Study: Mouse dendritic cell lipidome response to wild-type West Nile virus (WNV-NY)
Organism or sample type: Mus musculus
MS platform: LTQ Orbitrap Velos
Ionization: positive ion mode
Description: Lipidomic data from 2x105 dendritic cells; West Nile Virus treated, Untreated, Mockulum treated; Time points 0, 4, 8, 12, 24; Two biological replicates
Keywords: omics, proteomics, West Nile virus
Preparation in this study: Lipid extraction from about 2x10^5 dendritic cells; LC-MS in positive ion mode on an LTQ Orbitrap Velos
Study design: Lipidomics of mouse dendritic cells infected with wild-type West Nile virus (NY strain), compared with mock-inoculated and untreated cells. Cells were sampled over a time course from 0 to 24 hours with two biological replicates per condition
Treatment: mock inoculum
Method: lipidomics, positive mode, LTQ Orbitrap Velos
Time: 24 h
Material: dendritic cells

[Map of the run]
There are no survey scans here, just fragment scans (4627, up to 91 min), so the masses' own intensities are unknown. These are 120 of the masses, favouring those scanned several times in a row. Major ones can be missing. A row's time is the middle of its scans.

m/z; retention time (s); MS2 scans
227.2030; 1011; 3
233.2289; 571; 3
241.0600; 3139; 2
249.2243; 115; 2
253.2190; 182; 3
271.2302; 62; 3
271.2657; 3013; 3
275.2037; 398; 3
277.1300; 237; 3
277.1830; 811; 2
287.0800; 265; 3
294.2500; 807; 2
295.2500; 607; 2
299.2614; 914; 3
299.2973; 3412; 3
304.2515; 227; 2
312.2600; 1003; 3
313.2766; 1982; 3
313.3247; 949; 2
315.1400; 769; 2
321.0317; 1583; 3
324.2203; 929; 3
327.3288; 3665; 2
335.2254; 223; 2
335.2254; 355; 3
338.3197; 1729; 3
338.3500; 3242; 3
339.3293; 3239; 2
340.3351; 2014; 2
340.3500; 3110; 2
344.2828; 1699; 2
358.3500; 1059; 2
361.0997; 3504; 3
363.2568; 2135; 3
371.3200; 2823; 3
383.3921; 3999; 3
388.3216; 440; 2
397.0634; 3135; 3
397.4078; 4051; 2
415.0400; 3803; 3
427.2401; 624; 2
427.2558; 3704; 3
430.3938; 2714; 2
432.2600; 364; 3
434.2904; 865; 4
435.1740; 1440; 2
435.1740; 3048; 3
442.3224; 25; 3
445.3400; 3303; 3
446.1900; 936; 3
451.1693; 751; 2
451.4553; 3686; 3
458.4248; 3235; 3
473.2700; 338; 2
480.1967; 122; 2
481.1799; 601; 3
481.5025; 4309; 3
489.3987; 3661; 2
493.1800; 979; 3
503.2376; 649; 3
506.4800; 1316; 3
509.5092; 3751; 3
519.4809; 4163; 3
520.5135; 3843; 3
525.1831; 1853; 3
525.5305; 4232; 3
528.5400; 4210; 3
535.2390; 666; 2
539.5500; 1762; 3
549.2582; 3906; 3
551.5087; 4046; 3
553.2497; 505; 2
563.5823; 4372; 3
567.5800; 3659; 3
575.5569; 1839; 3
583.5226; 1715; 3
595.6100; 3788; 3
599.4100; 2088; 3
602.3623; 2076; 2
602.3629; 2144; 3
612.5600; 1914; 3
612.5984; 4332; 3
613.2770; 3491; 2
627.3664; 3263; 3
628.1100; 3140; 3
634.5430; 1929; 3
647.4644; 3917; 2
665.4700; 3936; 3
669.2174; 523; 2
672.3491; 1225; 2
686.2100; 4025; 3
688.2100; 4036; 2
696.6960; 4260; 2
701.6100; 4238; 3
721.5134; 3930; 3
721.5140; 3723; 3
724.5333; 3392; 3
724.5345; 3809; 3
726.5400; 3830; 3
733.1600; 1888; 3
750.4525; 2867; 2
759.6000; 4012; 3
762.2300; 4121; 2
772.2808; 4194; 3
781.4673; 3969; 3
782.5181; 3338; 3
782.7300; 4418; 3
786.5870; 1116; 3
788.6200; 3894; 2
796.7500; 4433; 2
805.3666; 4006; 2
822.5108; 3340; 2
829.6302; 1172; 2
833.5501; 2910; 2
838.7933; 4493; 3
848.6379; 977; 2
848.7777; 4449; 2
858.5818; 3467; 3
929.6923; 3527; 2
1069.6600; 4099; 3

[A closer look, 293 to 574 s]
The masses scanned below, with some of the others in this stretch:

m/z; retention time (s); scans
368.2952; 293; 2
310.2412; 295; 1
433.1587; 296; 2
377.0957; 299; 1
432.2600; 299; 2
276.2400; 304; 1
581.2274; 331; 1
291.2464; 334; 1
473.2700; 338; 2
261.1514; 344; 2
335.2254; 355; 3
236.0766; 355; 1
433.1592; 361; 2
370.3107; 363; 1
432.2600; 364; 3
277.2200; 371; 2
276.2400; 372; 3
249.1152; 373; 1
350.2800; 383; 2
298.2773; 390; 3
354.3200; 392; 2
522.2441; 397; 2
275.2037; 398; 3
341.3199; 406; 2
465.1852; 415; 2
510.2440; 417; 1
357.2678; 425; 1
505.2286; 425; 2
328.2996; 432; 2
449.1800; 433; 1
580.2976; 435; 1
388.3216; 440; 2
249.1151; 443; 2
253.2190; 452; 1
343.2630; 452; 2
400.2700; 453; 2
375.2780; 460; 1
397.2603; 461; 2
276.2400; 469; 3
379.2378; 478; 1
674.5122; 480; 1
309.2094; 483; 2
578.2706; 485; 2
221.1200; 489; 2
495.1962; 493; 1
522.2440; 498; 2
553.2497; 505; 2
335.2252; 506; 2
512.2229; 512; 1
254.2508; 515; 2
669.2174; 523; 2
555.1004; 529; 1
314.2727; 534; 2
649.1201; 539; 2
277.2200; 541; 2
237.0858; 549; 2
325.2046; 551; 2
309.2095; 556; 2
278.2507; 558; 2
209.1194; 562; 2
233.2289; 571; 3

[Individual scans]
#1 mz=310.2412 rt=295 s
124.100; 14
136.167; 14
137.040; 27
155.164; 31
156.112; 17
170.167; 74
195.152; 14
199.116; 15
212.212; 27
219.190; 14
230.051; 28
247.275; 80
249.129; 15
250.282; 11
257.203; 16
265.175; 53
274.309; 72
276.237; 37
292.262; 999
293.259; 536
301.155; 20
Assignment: Tentative composition C18H32NO3+. A better scan would help confirm this. Much of the strong signal is not assigned to this ion.

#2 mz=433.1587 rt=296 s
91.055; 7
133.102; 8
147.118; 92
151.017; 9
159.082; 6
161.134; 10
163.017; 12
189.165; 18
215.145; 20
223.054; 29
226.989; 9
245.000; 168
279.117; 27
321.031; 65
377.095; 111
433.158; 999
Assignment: Losses from the precursor: C4H8 to 377.095. Fragments with one fitting formula: 161.134 C12H17+, 147.118 C11H15+. Ranked ion formulas (unconfirmed): C19H31O7P2+ 0.08. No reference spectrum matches.

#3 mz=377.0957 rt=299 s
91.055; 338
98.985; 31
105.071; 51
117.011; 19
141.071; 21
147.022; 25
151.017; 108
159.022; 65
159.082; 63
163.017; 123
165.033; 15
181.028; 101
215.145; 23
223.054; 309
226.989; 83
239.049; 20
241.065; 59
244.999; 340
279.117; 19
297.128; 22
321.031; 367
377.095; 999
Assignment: Losses from the precursor: C4H8 to 321.031. Fragments with one fitting formula: 141.071 C11H9+, 105.071 C8H9+, 91.055 C7H7+. Formula: undetermined. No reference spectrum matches.

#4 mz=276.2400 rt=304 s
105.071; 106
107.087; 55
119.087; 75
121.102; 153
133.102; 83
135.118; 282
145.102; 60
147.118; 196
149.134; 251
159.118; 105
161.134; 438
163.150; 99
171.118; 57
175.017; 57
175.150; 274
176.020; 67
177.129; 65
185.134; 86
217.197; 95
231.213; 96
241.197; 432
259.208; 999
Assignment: Formula: undetermined. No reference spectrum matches.

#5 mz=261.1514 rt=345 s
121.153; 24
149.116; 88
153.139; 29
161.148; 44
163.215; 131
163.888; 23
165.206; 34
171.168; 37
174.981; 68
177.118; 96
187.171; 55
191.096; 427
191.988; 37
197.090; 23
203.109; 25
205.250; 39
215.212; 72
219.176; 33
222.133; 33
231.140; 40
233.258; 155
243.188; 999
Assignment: The ion is C16H21O3+. A better scan would help confirm this. Much of the strong signal is not assigned to this ion.

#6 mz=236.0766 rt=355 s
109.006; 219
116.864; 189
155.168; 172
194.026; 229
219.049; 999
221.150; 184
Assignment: Losses from the precursor: NH3 to 219.049. Ranked ion formulas (unconfirmed): C12H14NO2S+ 0.14. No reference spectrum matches.

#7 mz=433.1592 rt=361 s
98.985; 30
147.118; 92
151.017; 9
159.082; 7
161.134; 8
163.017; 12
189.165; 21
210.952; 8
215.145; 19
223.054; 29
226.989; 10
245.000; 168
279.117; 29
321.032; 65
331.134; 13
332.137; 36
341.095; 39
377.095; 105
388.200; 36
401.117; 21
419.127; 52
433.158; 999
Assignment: Losses from the precursor: C4H8 to 377.095. Fragments with one fitting formula: 161.134 C12H17+, 147.118 C11H15+. Formula: undetermined. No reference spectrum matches.

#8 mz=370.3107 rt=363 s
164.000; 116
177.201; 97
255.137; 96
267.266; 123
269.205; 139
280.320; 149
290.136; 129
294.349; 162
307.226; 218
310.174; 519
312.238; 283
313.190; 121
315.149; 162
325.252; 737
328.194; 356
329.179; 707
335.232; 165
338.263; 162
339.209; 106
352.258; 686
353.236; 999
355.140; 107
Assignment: Losses from the precursor: C2H7N to 325.252. Formula: undetermined. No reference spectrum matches.

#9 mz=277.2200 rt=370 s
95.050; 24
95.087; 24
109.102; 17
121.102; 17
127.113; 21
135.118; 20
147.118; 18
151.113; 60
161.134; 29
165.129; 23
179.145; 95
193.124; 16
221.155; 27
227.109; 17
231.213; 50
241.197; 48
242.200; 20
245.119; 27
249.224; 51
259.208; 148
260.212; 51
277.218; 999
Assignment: Losses from the precursor: CO to 249.224. Formula: undetermined. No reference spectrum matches.

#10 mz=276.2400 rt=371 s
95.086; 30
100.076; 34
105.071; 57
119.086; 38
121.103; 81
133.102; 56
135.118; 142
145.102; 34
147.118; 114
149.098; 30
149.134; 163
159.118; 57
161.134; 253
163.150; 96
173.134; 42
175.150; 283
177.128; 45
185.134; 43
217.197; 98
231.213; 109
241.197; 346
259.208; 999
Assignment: Formula: undetermined. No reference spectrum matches.

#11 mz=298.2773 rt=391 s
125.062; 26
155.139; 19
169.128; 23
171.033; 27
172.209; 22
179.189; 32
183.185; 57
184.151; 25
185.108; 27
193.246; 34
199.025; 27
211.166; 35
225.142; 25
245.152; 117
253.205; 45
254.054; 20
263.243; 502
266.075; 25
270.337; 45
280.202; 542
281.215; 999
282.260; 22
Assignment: The ion is C18H36NO2+. A better scan would help confirm this. Much of the strong signal is not assigned to this ion.

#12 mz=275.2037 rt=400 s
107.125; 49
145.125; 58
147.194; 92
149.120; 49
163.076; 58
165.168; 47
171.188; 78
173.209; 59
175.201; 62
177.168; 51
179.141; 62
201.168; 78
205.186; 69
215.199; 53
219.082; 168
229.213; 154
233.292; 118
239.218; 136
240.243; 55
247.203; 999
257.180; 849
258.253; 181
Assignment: The ion is C18H27O2+. A better scan would help confirm this. Much of the strong signal is not assigned to this ion.

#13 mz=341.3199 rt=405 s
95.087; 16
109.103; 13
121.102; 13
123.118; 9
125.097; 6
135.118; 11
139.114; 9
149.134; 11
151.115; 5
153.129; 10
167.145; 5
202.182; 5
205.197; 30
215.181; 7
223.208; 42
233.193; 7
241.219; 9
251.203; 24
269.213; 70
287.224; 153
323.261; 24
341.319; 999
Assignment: Fragments with one fitting formula: 149.134 C11H17+, 135.118 C10H15+, 123.118 C9H15+, 121.102 C9H13+, 109.103 C8H13+, 95.087 C7H11+. Formula: undetermined. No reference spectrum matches.

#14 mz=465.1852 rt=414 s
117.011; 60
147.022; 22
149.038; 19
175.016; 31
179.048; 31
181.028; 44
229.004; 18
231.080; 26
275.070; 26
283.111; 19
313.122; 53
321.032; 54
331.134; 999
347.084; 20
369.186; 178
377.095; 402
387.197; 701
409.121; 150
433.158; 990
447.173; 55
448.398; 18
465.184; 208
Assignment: Losses from the precursor: CH4O to 433.158, C4H8 to 409.121. Formula: undetermined. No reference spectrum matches.

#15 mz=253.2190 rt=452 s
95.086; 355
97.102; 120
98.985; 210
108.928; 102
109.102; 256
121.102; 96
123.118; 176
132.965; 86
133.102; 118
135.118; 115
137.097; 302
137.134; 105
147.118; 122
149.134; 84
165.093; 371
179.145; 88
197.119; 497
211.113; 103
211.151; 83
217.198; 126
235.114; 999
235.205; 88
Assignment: Losses from the precursor: 2 H2O to 217.198. Fragments with one fitting formula: 149.134 C11H17+, 137.134 C10H17+, 137.097 C9H13O+, 135.118 C10H15+, 123.118 C9H15+, 121.102 C9H13+, 109.102 C8H13+, 97.102 C7H13+. Formula: undetermined. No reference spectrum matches.

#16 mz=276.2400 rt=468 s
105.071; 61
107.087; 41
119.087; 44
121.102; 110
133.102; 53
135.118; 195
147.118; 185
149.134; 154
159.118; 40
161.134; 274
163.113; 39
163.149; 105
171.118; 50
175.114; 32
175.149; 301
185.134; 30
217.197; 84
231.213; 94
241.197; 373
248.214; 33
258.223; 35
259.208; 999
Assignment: Formula: undetermined. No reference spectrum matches.

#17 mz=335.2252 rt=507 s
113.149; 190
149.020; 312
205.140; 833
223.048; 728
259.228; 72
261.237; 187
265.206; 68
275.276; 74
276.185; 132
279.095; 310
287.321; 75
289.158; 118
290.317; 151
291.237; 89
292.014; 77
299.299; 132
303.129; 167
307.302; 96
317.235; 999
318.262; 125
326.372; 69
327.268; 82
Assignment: Tentative composition C20H31O4+. A better scan would help confirm this. Much of the strong signal is not assigned to this ion.

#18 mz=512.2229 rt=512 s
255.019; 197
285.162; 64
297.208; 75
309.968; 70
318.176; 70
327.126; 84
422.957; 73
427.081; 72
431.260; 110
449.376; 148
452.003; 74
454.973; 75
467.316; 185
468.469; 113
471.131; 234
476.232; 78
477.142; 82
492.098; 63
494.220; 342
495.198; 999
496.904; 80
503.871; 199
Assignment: Tentative composition C30H30N3O5+.

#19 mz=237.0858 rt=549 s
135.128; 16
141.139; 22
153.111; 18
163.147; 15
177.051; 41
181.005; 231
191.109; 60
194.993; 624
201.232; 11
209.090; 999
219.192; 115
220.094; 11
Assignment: Likely calcium adduct ion: CaC8H21O3S+. A better scan would help confirm this. Confidence 0.91.

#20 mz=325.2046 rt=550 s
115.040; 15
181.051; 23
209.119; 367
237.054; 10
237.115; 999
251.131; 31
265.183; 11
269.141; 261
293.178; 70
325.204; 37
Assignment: Ion C18H29O5+, likely [M+H]+ of C18H28O5; structure open. Confidence 0.82.
Assigned peaks: 209.119: C12H17O3+; 237.115: C13H17O4+ loss of C5H12O; 269.141: C14H21O5+ loss of C4H8; 293.178: C17H25O4+ loss of CH4O; 325.204: C18H29O5+ precursor

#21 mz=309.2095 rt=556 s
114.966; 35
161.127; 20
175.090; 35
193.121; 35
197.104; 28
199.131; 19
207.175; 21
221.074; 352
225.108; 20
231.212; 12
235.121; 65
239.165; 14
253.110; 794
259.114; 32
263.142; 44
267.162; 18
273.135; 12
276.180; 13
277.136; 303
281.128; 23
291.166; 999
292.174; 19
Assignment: The ion is C18H29O4+. A better scan would help confirm this. Much of the strong signal is not assigned to this ion.

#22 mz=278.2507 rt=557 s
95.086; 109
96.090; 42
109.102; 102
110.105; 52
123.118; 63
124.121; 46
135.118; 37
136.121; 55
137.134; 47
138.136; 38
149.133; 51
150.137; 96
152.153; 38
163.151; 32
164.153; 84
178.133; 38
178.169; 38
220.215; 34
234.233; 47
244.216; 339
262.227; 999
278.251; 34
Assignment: The ion is C18H32NO+. A better scan would help confirm this.

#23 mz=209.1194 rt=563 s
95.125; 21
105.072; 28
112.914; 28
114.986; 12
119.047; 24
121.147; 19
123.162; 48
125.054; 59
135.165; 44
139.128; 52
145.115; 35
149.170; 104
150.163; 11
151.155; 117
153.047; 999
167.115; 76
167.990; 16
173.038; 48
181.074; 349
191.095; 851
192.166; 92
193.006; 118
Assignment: The ion is C12H17O3+. A better scan would help confirm this. Much of the strong signal is not assigned to this ion.

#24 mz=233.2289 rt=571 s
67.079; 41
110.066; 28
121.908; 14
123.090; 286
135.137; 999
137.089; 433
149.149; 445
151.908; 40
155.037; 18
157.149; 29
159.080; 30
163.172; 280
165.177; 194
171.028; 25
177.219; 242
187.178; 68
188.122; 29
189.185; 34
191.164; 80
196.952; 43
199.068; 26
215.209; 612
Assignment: The ion is C17H29+. A better scan would help confirm this. Much of the strong signal is not assigned to this ion.

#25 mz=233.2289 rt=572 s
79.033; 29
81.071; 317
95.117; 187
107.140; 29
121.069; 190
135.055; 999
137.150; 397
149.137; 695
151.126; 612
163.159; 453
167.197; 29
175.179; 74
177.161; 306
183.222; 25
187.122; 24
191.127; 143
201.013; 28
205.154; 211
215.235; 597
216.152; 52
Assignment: The ion is C17H29+. A better scan would help confirm this. Much of the strong signal is not assigned to this ion.

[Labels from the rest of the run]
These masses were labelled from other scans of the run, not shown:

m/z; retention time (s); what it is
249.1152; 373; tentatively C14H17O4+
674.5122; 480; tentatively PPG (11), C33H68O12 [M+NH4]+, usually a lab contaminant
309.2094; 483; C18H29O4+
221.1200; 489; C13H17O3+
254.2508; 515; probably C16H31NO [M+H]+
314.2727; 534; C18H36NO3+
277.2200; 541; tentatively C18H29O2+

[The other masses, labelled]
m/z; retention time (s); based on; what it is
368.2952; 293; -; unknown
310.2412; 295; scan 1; tentatively C18H32NO3+ (the spectrum may be mixed)
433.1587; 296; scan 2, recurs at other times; unknown (perhaps background, or a peak's tail)
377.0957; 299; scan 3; unknown
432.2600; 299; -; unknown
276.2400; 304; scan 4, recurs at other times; unknown (perhaps background, or a peak's tail)
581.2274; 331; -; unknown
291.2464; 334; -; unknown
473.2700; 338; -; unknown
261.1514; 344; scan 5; probably C16H21O3+ (the spectrum may be mixed)
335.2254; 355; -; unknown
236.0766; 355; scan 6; unknown
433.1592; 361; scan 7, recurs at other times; unknown (perhaps background, or a peak's tail)
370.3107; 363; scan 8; unknown
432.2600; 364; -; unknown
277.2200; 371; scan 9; unknown
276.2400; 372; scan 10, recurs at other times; unknown (perhaps background, or a peak's tail)
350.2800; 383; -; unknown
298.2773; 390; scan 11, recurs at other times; probably C18H36NO2+ (the spectrum may be mixed) (perhaps background, or a peak's tail)
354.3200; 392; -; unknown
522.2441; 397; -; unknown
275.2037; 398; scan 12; probably C18H27O2+ (the spectrum may be mixed)
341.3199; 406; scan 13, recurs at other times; unknown (perhaps background, or a peak's tail)
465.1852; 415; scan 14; unknown
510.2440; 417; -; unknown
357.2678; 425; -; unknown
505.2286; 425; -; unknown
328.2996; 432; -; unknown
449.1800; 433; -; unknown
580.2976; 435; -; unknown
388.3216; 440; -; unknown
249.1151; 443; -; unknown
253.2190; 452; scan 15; unknown
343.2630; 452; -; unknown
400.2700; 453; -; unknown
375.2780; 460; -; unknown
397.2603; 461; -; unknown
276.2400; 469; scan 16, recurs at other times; unknown (perhaps background, or a peak's tail)
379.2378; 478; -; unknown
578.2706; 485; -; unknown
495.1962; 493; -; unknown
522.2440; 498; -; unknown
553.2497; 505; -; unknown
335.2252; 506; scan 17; tentatively C20H31O4+ (the spectrum may be mixed)
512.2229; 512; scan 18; tentatively C30H30N3O5+
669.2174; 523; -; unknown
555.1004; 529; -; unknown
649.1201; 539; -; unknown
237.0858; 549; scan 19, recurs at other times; probably a calcium adduct ion (perhaps background, or a peak's tail)
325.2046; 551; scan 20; probably C18H28O5 [M+H]+
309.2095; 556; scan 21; probably C18H29O4+ (the spectrum may be mixed)
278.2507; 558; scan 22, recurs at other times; probably C18H32NO+ (perhaps background, or a peak's tail)
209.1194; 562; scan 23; probably C12H17O3+ (the spectrum may be mixed)
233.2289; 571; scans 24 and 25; probably C17H29+ (the spectrum may be mixed)